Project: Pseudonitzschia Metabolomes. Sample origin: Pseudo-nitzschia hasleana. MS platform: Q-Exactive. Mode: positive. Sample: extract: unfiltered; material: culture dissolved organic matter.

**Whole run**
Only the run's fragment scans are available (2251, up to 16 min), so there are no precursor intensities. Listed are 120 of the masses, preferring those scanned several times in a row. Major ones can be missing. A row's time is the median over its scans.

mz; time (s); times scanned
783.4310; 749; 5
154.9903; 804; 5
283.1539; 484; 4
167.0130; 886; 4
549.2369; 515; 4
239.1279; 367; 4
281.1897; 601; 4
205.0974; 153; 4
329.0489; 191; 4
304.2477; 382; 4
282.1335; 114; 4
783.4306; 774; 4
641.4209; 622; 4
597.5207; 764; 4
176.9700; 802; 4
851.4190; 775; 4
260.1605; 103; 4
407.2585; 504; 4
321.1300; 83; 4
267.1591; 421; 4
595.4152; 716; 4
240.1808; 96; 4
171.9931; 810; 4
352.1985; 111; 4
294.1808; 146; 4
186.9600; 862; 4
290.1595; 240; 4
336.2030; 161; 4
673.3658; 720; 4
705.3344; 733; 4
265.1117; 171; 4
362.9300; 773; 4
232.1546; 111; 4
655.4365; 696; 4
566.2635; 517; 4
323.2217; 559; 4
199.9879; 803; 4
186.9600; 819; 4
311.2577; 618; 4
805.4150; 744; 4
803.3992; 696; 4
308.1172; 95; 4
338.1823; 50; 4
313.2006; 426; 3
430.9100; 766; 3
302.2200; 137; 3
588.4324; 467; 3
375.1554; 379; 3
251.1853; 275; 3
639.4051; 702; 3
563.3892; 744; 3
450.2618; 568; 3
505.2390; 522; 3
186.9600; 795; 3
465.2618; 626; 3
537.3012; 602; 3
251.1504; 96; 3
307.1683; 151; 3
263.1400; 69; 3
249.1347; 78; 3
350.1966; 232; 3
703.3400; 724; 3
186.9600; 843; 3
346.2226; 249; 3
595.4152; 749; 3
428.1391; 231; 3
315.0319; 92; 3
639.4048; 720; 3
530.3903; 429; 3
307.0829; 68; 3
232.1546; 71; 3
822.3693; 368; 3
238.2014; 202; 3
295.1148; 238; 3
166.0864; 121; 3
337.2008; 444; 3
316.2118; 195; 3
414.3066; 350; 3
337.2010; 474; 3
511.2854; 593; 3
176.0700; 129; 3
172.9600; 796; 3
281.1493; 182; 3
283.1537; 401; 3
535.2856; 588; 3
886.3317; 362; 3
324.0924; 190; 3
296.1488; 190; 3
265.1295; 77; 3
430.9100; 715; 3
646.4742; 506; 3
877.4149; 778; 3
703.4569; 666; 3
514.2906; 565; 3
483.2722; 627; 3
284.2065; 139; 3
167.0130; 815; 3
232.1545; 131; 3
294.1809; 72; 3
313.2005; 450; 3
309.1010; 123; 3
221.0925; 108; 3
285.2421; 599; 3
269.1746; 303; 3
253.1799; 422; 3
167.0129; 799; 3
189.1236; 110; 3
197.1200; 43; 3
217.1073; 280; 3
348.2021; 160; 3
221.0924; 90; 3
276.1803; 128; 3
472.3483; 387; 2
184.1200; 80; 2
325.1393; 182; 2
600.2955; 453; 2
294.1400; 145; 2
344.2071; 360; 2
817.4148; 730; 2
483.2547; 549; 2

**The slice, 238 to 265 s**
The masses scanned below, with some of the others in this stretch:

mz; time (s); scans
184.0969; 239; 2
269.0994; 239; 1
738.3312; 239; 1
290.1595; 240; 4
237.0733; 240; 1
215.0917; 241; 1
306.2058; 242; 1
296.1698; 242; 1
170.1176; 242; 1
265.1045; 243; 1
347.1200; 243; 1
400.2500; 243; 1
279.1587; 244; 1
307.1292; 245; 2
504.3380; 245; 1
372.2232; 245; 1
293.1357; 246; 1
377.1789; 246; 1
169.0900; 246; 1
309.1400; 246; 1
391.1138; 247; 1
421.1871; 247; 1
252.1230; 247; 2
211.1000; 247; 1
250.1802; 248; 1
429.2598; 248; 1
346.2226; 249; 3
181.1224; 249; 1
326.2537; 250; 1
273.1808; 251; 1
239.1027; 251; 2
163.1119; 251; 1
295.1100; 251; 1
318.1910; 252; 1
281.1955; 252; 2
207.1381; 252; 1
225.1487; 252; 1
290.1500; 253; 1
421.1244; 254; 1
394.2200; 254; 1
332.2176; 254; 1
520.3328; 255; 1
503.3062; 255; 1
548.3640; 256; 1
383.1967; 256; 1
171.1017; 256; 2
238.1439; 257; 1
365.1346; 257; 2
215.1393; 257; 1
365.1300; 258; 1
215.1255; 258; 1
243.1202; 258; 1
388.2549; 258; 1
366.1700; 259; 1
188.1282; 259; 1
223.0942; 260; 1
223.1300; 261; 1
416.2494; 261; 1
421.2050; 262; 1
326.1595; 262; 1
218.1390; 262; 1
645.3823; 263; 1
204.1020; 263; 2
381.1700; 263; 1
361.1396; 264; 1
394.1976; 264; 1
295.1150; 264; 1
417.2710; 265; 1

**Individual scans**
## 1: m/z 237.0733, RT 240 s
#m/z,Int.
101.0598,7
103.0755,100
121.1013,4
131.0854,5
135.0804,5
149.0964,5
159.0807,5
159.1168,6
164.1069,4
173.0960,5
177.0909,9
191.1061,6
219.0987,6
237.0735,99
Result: The ion is C10H14NaO5+. Another ion of the same compound would help confirm this. (p = 0.98).
Assigned peaks: 237.0735 = precursor; 135.0804 = C9H11O+; 103.0755 = C5H11O2+; 101.0598 = C5H9O2+

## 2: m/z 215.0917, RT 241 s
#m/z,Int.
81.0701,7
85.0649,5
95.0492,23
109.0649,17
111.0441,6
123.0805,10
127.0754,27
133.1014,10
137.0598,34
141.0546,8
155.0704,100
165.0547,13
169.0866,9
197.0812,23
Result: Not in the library, but it fragments like Papyracillic acid A (C=C1C(C)C(C)(O)OC12OC(=O)C=C2OC) offset by -12.0000 = -C. (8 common, 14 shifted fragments) Formula C10H14O5, [M+H]+. The link is tentative.
Assigned peaks: 197.0812 = C10H13O4+; 169.0866 = C9H13O3+; 165.0547 = C9H9O3+; 155.0704 = C8H11O3+; 141.0546 = C7H9O3+; 137.0598 = C8H9O2+; 127.0754 = C7H11O2+; 123.0805 = C8H11O+; 111.0441 = C6H7O2+; 109.0649 = C7H9O+; 95.0492 = C6H7O+; 85.0649 = C5H9O+; 81.0701 = C6H9+

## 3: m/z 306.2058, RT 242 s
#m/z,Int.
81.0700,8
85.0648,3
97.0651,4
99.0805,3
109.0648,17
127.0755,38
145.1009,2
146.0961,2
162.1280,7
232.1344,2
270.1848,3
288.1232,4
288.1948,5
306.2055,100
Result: Best ion formula, uncertain: C18H28NO3+. A better scan would help confirm this. (p = 0.65).
Assigned peaks: 306.2055 = precursor; 270.1848 = C18H24NO+; 232.1344 = C14H18NO2+; 162.1280 = C11H16N+; 146.0961 = C10H12N+; 145.1009 = C11H13+; 127.0755 = C7H11O2+; 109.0648 = C7H9O+; 99.0805 = C6H11O+; 97.0651 = C6H9O+; 85.0648 = C5H9O+; 81.0700 = C6H9+

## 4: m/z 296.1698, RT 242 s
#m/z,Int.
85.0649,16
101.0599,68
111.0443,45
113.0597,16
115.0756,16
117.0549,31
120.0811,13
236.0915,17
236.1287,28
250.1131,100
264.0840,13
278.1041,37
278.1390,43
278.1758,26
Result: Fragments with one fitting formula: 120.0811 C8H10N+, 117.0549 C5H9O3+, 115.0756 C6H11O2+, 113.0597 C6H9O2+, 111.0443 C6H7O2+, 101.0599 C5H9O2+, 85.0649 C5H9O+.

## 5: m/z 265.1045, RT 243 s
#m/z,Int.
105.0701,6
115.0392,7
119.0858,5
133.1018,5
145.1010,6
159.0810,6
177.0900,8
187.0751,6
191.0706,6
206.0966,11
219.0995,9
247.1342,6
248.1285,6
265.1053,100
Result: The ion is C12H18NaO5+. Another ion of the same compound would help confirm this. (p = 0.98).
Assigned peaks: 265.1053 = precursor; 219.0995 = C11H16NaO3+; 191.0706 = C11H11O3+; 187.0751 = C12H11O2+; 159.0810 = C11H11O+; 145.1010 = C11H13+; 133.1018 = C10H13+; 119.0858 = C9H11+; 115.0392 = C5H7O3+; 105.0701 = C8H9+

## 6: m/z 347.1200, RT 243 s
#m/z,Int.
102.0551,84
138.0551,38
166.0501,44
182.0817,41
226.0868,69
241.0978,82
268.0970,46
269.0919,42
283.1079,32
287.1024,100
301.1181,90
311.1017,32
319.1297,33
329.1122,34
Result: Probably not a sample metabolite as such: calcium adduct ion, CaC17H24N2OCl+. (p = 0.52)

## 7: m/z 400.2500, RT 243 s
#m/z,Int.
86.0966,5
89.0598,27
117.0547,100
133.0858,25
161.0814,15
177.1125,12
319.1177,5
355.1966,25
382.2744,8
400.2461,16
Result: Fragments with one fitting formula: 161.0814 C7H13O4+, 133.0858 C6H13O3+, 117.0547 C5H9O3+, 89.0598 C4H9O2+, 86.0966 C5H12N+. Possible markers: 133.0858 (polyethylene glycol unit), 89.0598 (polyethylene glycol unit).

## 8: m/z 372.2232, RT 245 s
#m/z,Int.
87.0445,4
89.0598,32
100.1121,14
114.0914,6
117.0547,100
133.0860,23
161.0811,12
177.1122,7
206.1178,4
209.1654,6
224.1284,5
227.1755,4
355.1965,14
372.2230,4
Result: Likely COC(=O)COCCOCCOCCOCCOCCOCCO (C15H30O9, [M+NH4]+). (p = 0.72).
Ranked candidates for C15H30O9 [M+NH4]+: COC(=O)COCCOCCOCCOCCOCCOCCO (0.72); O=C(O)CCOCCOCCOCCOCCOCCOCCO (0.05); none of these (0.23)
Assigned peaks: 372.2230 = precursor; 355.1965 = C15H31O9+; 224.1284 = C12H18NO3+; 177.1122 = C8H17O4+ (*CCOCCOCCOCCO); 161.0811 = C7H13O4+; 133.0860 = C6H13O3+ (*CCOCCOCCO); 117.0547 = C5H9O3+; 89.0598 = C4H9O2+ (*CCOCCO)

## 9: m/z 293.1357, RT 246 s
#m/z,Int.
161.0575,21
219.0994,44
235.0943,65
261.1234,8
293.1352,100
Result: No confident match or formula.

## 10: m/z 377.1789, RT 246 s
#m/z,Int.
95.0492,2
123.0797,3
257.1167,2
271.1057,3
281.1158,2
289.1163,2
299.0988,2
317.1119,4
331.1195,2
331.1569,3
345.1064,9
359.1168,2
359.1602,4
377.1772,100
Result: Elutes with scan 8, and together they fit one molecule, C15H30O9, as [M+NH4]+ there and [M+Na]+ here. That would make the ion C15H30NaO9+.

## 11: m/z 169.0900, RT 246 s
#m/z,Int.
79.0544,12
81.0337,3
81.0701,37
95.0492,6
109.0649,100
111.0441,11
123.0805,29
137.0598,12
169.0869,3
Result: Unassigned.

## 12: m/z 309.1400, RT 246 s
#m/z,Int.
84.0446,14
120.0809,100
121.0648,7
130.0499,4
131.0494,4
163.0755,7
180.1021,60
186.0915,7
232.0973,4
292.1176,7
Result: Fragments with one fitting formula: 120.0809 C8H10N+, 84.0446 C4H6NO+. Possible markers: 120.0809 (phenylalanine immonium).

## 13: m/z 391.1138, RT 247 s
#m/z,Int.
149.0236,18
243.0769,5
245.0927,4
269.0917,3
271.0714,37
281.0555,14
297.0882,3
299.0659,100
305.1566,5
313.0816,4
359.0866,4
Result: C18H19N2O8+; most likely C18H18N2O8 as [M+H]+. No structure assigned. (p = 0.93).
Assigned peaks: 359.0866 = C17H15N2O7+; 299.0659 = C15H11N2O5+; 281.0555 = C15H9N2O4+; 271.0714 = C14H11N2O4+; 243.0769 = C13H11N2O3+; 149.0236 = C8H5O3+

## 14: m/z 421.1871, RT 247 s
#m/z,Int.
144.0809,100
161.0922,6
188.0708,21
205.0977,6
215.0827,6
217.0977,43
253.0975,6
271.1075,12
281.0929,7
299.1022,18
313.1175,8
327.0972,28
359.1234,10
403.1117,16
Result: C23H25N4O4+; most likely C23H24N4O4 as [M+H]+. No structure assigned. (p = 0.78).
Ranked candidates for C23H24N4O4 [M+H]+: O=C(O)C(Cc1c[nH]c2ccccc12)NCNC(Cc1c[nH]c2ccccc12)C(=O)O (in silico) (0.12); none of these (0.88)
Assigned peaks: 313.1175 = C17H17N2O4+; 299.1022 = C16H15N2O4+; 281.0929 = C16H13N2O3+; 271.1075 = C15H15N2O3+; 253.0975 = C15H13N2O2+; 217.0977 = C12H13N2O2+; 215.0827 = C12H11N2O2+; 205.0977 = C11H13N2O2+; 188.0708 = C11H10NO2+; 161.0922 = C6H13N2O3+; 144.0809 = C10H10N+

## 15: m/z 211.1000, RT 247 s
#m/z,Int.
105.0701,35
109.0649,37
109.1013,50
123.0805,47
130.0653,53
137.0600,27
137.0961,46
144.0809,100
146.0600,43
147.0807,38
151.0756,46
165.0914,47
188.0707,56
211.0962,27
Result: Fragments with one fitting formula: 144.0809 C10H10N+, 130.0653 C9H8N+, 109.1013 C8H13+, 105.0701 C8H9+. Possible markers: 130.0653 (indole methylene).

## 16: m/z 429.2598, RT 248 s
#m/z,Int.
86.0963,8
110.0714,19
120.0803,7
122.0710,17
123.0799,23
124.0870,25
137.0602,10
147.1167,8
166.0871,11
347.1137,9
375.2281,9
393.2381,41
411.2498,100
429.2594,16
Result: C21H37N2O7+; most likely C21H36N2O7 as [M+H]+. No structure assigned. A better scan would help confirm this. (p = 0.90).
Assigned peaks: 429.2594 = precursor; 411.2498 = C21H35N2O6+; 393.2381 = C21H33N2O5+; 375.2281 = C21H31N2O4+; 166.0871 = C9H12NO2+; 147.1167 = C11H15+; 137.0602 = C8H9O2+; 123.0799 = C8H11O+; 120.0803 = C8H10N+; 86.0963 = C5H12N+

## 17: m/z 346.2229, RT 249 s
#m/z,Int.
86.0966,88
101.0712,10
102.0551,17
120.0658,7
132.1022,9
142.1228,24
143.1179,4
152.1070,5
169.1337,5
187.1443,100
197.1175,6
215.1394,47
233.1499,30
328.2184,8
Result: The ion is C17H32NO6+. A better scan would help confirm this. Much of the strong signal is not assigned to this ion.

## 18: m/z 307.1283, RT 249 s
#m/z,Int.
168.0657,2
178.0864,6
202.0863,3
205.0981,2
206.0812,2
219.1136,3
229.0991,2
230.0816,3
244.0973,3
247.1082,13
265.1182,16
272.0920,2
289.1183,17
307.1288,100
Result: C15H19N2O5+; most likely C15H18N2O5 as [M+H]+. No structure assigned. (p = 0.89).
Assigned peaks: 307.1288 = precursor; 289.1183 = C15H17N2O4+; 272.0920 = C15H14NO4+; 265.1182 = C13H17N2O4+; 247.1082 = C13H15N2O3+; 244.0973 = C14H14NO3+; 230.0816 = C13H12NO3+; 219.1136 = C12H15N2O2+; 206.0812 = C11H12NO3+; 205.0981 = C11H13N2O2+; 202.0863 = C12H12NO2+; 178.0864 = C10H12NO2+; 168.0657 = C8H10NO3+

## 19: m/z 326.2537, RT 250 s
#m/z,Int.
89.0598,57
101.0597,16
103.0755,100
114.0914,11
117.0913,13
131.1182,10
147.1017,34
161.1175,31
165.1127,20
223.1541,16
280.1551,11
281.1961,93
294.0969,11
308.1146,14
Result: Best ion formula, uncertain: C15H36NO6+. (p = 0.59).
Assigned peaks: 281.1961 = C13H29O6+; 223.1541 = C10H23O5+; 165.1127 = C7H17O4+; 161.1175 = C8H17O3+; 147.1017 = C7H15O3+; 117.0913 = C6H13O2+; 103.0755 = C5H11O2+; 101.0597 = C5H9O2+; 89.0598 = C4H9O2+

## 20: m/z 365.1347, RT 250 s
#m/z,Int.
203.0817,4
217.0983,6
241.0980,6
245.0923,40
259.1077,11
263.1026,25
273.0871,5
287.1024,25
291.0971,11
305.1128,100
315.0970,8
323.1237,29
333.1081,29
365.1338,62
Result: C17H21N2O7+; most likely C17H20N2O7 as [M+H]+. No structure assigned. (p = 0.86).
Assigned peaks: 365.1338 = precursor; 333.1081 = C16H17N2O6+; 323.1237 = C15H19N2O6+; 315.0970 = C16H15N2O5+; 305.1128 = C15H17N2O5+; 291.0971 = C14H15N2O5+; 287.1024 = C15H15N2O4+; 273.0871 = C14H13N2O4+; 263.1026 = C13H15N2O4+; 259.1077 = C14H15N2O3+; 245.0923 = C13H13N2O3+; 241.0980 = C14H13N2O2+; 217.0983 = C12H13N2O2+; 203.0817 = C11H11N2O2+

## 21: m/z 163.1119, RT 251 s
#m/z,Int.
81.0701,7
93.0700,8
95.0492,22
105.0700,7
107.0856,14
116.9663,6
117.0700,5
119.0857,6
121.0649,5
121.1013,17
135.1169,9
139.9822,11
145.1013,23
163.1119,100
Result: The ion is C11H15O+. (p = 1.00).
Assigned peaks: 163.1119 = precursor; 145.1013 = C11H13+; 135.1169 = C10H15+; 121.1013 = C9H13+; 121.0649 = C8H9O+; 119.0857 = C9H11+; 117.0700 = C9H9+; 107.0856 = C8H11+; 105.0700 = C8H9+; 95.0492 = C6H7O+; 93.0700 = C7H9+; 81.0701 = C6H9+

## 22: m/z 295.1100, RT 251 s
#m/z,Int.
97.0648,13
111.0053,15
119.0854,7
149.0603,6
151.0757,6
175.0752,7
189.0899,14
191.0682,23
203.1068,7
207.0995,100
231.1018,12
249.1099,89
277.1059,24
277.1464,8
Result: Fragments with one fitting formula: 151.0757 C9H11O2+, 119.0854 C9H11+, 97.0648 C6H9O+.

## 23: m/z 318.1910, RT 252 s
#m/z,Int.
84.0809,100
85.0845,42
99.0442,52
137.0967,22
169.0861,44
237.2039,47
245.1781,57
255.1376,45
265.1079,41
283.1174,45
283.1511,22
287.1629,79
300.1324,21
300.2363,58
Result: The ion is C15H28NO6+. A better scan would help confirm this. (p = 0.94).
Assigned peaks: 169.0861 = C9H13O3+; 137.0967 = C9H13O+; 99.0442 = C5H7O2+

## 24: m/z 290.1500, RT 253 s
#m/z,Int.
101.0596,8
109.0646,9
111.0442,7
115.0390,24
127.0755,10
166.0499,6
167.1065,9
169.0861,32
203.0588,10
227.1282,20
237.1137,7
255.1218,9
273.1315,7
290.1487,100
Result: Best ion formula, uncertain: C15H20N3O3+. The call may need more than this one scan. (p = 0.55).
Ranked candidates for C15H19N3O3 [M+H]+: CC(C)(NC(=O)C(N)Cc1c[nH]c2ccccc12)C(=O)O (0.09); COC(=O)C(C)NC(=O)C(N)Cc1c[nH]c2ccccc12 (0.03); none of these (0.88)
Assigned peaks: 290.1487 = precursor; 203.0588 = C11H9NO3+•; 169.0861 = C9H13O3+; 167.1065 = C10H15O2+; 166.0499 = C8H8NO3+; 127.0755 = C7H11O2+; 115.0390 = C5H7O3+; 111.0442 = C6H7O2+; 109.0646 = C7H9O+; 101.0596 = C5H9O2+

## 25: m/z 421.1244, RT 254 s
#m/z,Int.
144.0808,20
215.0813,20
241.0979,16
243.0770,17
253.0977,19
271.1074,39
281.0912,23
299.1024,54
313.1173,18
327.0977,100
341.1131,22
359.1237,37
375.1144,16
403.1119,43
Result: Fragments with one fitting formula: 144.0808 C10H10N+.

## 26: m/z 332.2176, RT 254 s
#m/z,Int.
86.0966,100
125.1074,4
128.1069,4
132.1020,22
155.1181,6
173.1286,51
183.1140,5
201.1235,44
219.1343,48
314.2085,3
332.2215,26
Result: C15H30N3O5+; most likely C15H29N3O5 as [M+H]+. No structure assigned. (p = 0.99).
Ranked candidates for C15H29N3O5 [M+H]+: Ile-Ser-Ile, CCC(C)C(N)C(=O)NC(CO)C(=O)NC(C(=O)O)C(C)CC (0.11); Leu-Ser-Leu, CC(C)CC(N)C(=O)NC(CO)C(=O)NC(CC(C)C)C(=O)O (0.06); Ile-Ser-Leu, CCC(C)C(N)C(=O)NC(CO)C(=O)NC(CC(C)C)C(=O)O (0.04); Leu-Ser-Ile, CCC(C)C(NC(=O)C(CO)NC(=O)C(N)CC(C)C)C(=O)O (0.04); none of these (0.75)
Assigned peaks: 332.2215 = precursor; 219.1343 = C9H19N2O4+; 201.1235 = C9H17N2O3+; 173.1286 = C8H17N2O2+; 155.1181 = C8H15N2O+; 132.1020 = C6H14NO2+; 125.1074 = C7H13N2+; 86.0966 = C5H12N+

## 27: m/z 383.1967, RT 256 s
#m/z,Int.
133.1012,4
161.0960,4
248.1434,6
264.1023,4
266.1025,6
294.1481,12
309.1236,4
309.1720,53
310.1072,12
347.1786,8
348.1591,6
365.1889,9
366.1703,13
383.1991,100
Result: C22H27N2O4+; most likely C22H26N2O4 as [M+H]+. No structure assigned. (p = 0.81).
Assigned peaks: 383.1991 = precursor; 366.1703 = C22H24NO4+; 348.1591 = C22H22NO3+; 310.1072 = C18H16NO4+; 309.1720 = C20H23NO2+•; 309.1236 = C18H17N2O3+; 294.1481 = C19H20NO2+; 264.1023 = C17H14NO2+; 248.1434 = C18H18N+; 161.0960 = C11H13O+; 133.1012 = C10H13+

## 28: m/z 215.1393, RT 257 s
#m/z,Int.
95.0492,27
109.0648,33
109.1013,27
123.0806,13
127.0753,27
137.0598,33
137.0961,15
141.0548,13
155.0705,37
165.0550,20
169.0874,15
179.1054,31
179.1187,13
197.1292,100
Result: The ion is C10H19N2O3+. May be an in-source fragment. (p = 1.00).
Assigned peaks: 197.1292 = C10H17N2O2+; 179.1187 = C10H15N2O+; 155.0705 = C8H11O3+; 141.0548 = C7H9O3+; 137.0961 = C9H13O+; 137.0598 = C8H9O2+; 127.0753 = C7H11O2+; 123.0806 = C8H11O+; 109.1013 = C8H13+; 109.0648 = C7H9O+; 95.0492 = C6H7O+

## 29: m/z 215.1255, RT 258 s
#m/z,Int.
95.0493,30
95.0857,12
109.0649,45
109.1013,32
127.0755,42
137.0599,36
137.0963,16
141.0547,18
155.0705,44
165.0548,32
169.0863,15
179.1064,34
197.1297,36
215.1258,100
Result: Fragments with one fitting formula: 169.0863 C9H13O3+, 155.0705 C8H11O3+, 141.0547 C7H9O3+.

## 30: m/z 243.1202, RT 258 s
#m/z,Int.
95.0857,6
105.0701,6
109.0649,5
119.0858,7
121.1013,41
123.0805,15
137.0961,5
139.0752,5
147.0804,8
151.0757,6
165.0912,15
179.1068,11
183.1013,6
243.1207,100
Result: Fragments with one fitting formula: 119.0858 C9H11+, 105.0701 C8H9+. Candidate ion formulas, none certain: C10H20NaO5+, score 0.37.

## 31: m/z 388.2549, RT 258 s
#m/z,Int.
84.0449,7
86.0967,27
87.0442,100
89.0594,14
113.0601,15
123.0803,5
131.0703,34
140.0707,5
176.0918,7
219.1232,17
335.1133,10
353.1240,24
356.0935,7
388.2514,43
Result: Best ion formula, uncertain: C16H38NO9+. (p = 0.53).
Assigned peaks: 388.2514 = precursor; 176.0918 = C7H14NO4+; 131.0703 = C6H11O3+; 123.0803 = C8H11O+; 113.0601 = C6H9O2+; 89.0594 = C4H9O2+; 87.0442 = C4H7O2+

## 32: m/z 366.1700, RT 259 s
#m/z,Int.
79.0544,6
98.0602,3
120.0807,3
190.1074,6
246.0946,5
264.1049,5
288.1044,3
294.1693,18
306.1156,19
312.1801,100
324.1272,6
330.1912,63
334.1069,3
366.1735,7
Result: Comes out with scan 27, and the two masses fit one molecule, C22H26N2O4, as [M+H]+ there and [M+H-NH3]+ here. The ion is then C22H24NO4+.

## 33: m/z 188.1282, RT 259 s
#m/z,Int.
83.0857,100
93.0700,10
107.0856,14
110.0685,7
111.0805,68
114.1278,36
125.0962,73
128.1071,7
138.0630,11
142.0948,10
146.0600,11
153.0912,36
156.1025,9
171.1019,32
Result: The ion is C9H18NO3+. (p = 1.00).
Assigned peaks: 171.1019 = C9H15O3+; 156.1025 = C8H14NO2+; 153.0912 = C9H13O2+; 125.0962 = C8H13O+; 111.0805 = C7H11O+; 107.0856 = C8H11+; 93.0700 = C7H9+; 83.0857 = C6H11+

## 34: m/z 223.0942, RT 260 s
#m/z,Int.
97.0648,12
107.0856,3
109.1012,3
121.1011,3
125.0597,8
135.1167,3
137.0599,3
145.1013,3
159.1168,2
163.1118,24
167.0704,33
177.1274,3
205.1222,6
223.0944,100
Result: C10H16NaO4+; most likely C10H16O4 as [M+Na]+. No structure assigned. (p = 0.76).
Assigned peaks: 223.0944 = precursor; 167.0704 = C9H11O3+; 137.0599 = C8H9O2+; 125.0597 = C7H9O2+; 121.1011 = C9H13+; 109.1012 = C8H13+; 107.0856 = C8H11+; 97.0648 = C6H9O+

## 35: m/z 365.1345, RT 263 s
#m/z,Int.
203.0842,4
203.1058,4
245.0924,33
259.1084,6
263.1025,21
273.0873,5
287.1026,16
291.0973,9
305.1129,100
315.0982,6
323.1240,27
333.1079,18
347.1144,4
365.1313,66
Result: Neutral losses: CH4O to 333.1079, C2H2O to 323.1240, C2H4O2 to 305.1129. Candidate ion formulas, none certain: C17H21N2O7+, score 0.71. The first would be C17H20N2O7 as [M+H]+. Assuming C17H21N2O7+: fragment formulas: 333.1079 C16H17N2O6+, 323.1240 C15H19N2O6+, 315.0982 C16H15N2O5+, 305.1129 C15H17N2O5+, 291.0973 C14H15N2O5+, 287.1026 C15H15N2O4+, 273.0873 C14H13N2O4+, 263.1025 C13H15N2O4+, 259.1084 C14H15N2O3+, 245.0924 C13H13N2O3+.

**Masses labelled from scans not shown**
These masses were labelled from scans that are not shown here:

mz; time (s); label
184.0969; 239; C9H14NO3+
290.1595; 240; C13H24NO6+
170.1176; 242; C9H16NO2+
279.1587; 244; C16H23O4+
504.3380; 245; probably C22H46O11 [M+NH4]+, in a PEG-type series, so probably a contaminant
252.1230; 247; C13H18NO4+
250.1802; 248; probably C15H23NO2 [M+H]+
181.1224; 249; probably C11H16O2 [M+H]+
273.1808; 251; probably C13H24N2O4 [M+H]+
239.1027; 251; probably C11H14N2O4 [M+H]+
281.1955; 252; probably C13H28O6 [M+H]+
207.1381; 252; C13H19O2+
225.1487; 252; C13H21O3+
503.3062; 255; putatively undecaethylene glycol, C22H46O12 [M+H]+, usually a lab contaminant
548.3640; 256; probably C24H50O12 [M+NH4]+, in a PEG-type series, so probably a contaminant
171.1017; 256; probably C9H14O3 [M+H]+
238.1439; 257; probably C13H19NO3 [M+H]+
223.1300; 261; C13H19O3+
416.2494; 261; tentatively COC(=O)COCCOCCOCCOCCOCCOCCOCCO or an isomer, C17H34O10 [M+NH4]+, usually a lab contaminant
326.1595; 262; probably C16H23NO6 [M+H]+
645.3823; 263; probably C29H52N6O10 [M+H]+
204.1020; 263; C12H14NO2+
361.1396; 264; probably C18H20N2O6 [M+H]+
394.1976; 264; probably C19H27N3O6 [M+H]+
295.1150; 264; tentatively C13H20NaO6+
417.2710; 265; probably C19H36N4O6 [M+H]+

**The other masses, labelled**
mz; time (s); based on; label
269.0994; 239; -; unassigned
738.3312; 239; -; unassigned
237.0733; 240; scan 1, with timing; probably [M+Na]+ of the molecule that gives 215.0917 (C10H14O5)
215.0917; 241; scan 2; probably C10H14O5 [M+H]+
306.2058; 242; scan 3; tentatively C18H28NO3+
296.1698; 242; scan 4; unassigned
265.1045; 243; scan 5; probably C12H18NaO5+
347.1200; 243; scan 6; probably a calcium adduct ion
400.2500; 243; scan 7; unassigned
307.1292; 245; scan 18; probably C15H18N2O5 [M+H]+
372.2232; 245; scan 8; likely COC(=O)COCCOCCOCCOCCOCCOCCO, C15H30O9 [M+NH4]+, usually a lab contaminant
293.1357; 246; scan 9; unassigned
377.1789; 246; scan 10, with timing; probably [M+Na]+ of the molecule that gives 372.2232 (likely COC(=O)COCCOCCOCCOCCOCCOCCO), usually a lab contaminant
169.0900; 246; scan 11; unassigned
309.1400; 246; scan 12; unassigned
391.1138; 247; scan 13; probably C18H18N2O8 [M+H]+
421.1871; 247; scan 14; probably C23H24N4O4 [M+H]+
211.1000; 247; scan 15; unassigned
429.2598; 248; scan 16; probably C21H36N2O7 [M+H]+
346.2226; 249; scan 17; probably C17H32NO6+ (the spectrum may be mixed)
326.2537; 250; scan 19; tentatively C15H36NO6+
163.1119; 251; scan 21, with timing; probably [M+H-H2O]+ of the molecule that gives 181.1224 (C11H16O2)
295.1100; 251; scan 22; unassigned
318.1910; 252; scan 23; probably C15H28NO6+
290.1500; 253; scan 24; tentatively C15H20N3O3+
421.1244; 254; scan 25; unassigned
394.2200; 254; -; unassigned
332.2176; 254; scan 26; probably C15H29N3O5 [M+H]+
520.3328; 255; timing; probably [M+NH4]+ of the molecule that gives 503.3062 (putatively undecaethylene glycol), usually a lab contaminant
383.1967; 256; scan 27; probably C22H26N2O4 [M+H]+
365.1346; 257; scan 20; probably C17H20N2O7 [M+H]+
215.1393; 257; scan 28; C10H19N2O3+
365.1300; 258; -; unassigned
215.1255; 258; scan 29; unassigned
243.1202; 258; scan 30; unassigned
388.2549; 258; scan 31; tentatively C16H38NO9+, in a PEG-type series, so probably a contaminant
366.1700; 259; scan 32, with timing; probably [M+H-NH3]+ of the molecule that gives 383.1967 (C22H26N2O4)
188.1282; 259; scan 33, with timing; probably [M+NH4]+ of the molecule that gives 171.1017 (C9H14O3)
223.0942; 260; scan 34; probably C10H16O4 [M+Na]+
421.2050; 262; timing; probably [M+Na]+ of the molecule that gives 416.2494 (tentatively COC(=O)COCCOCCOCCOCCOCCOCCOCCO or an isomer), usually a lab contaminant
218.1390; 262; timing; probably [M+NH4]+ of the molecule that gives 223.0942 (C10H16O4)
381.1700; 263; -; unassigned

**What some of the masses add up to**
- At 241 s, 2 masses probably come from one molecule, C10H14O5: 215.0917 [M+H]+ and 237.0733 [M+Na]+.
- At 245 s, 2 masses probably come from one molecule, likely COC(=O)COCCOCCOCCOCCOCCOCCO (C15H30O9), usually a lab contaminant: 372.2232 [M+NH4]+ and 377.1789 [M+Na]+.
- At 249 s, 2 masses probably come from one molecule, C11H16O2: 181.1224 [M+H]+ and 163.1119 [M+H-H2O]+.
- At 255 s, 2 masses probably come from one molecule, putatively undecaethylene glycol (C22H46O12), usually a lab contaminant: 503.3062 [M+H]+ and 520.3328 [M+NH4]+.
- At 256 s, 2 masses probably come from one molecule, C22H26N2O4: 383.1967 [M+H]+ and 366.1700 [M+H-NH3]+.
- At 256 s, 2 masses probably come from one molecule, C9H14O3: 171.1017 [M+H]+ and 188.1282 [M+NH4]+.
- At 260 s, 2 masses probably come from one molecule, C10H16O4: 223.0942 [M+Na]+ and 218.1390 [M+NH4]+.
- At 261 s, 2 masses probably come from one molecule, tentatively COC(=O)COCCOCCOCCOCCOCCOCCOCCO or an isomer (C17H34O10), usually a lab contaminant: 416.2494 [M+NH4]+ and 421.2050 [M+Na]+.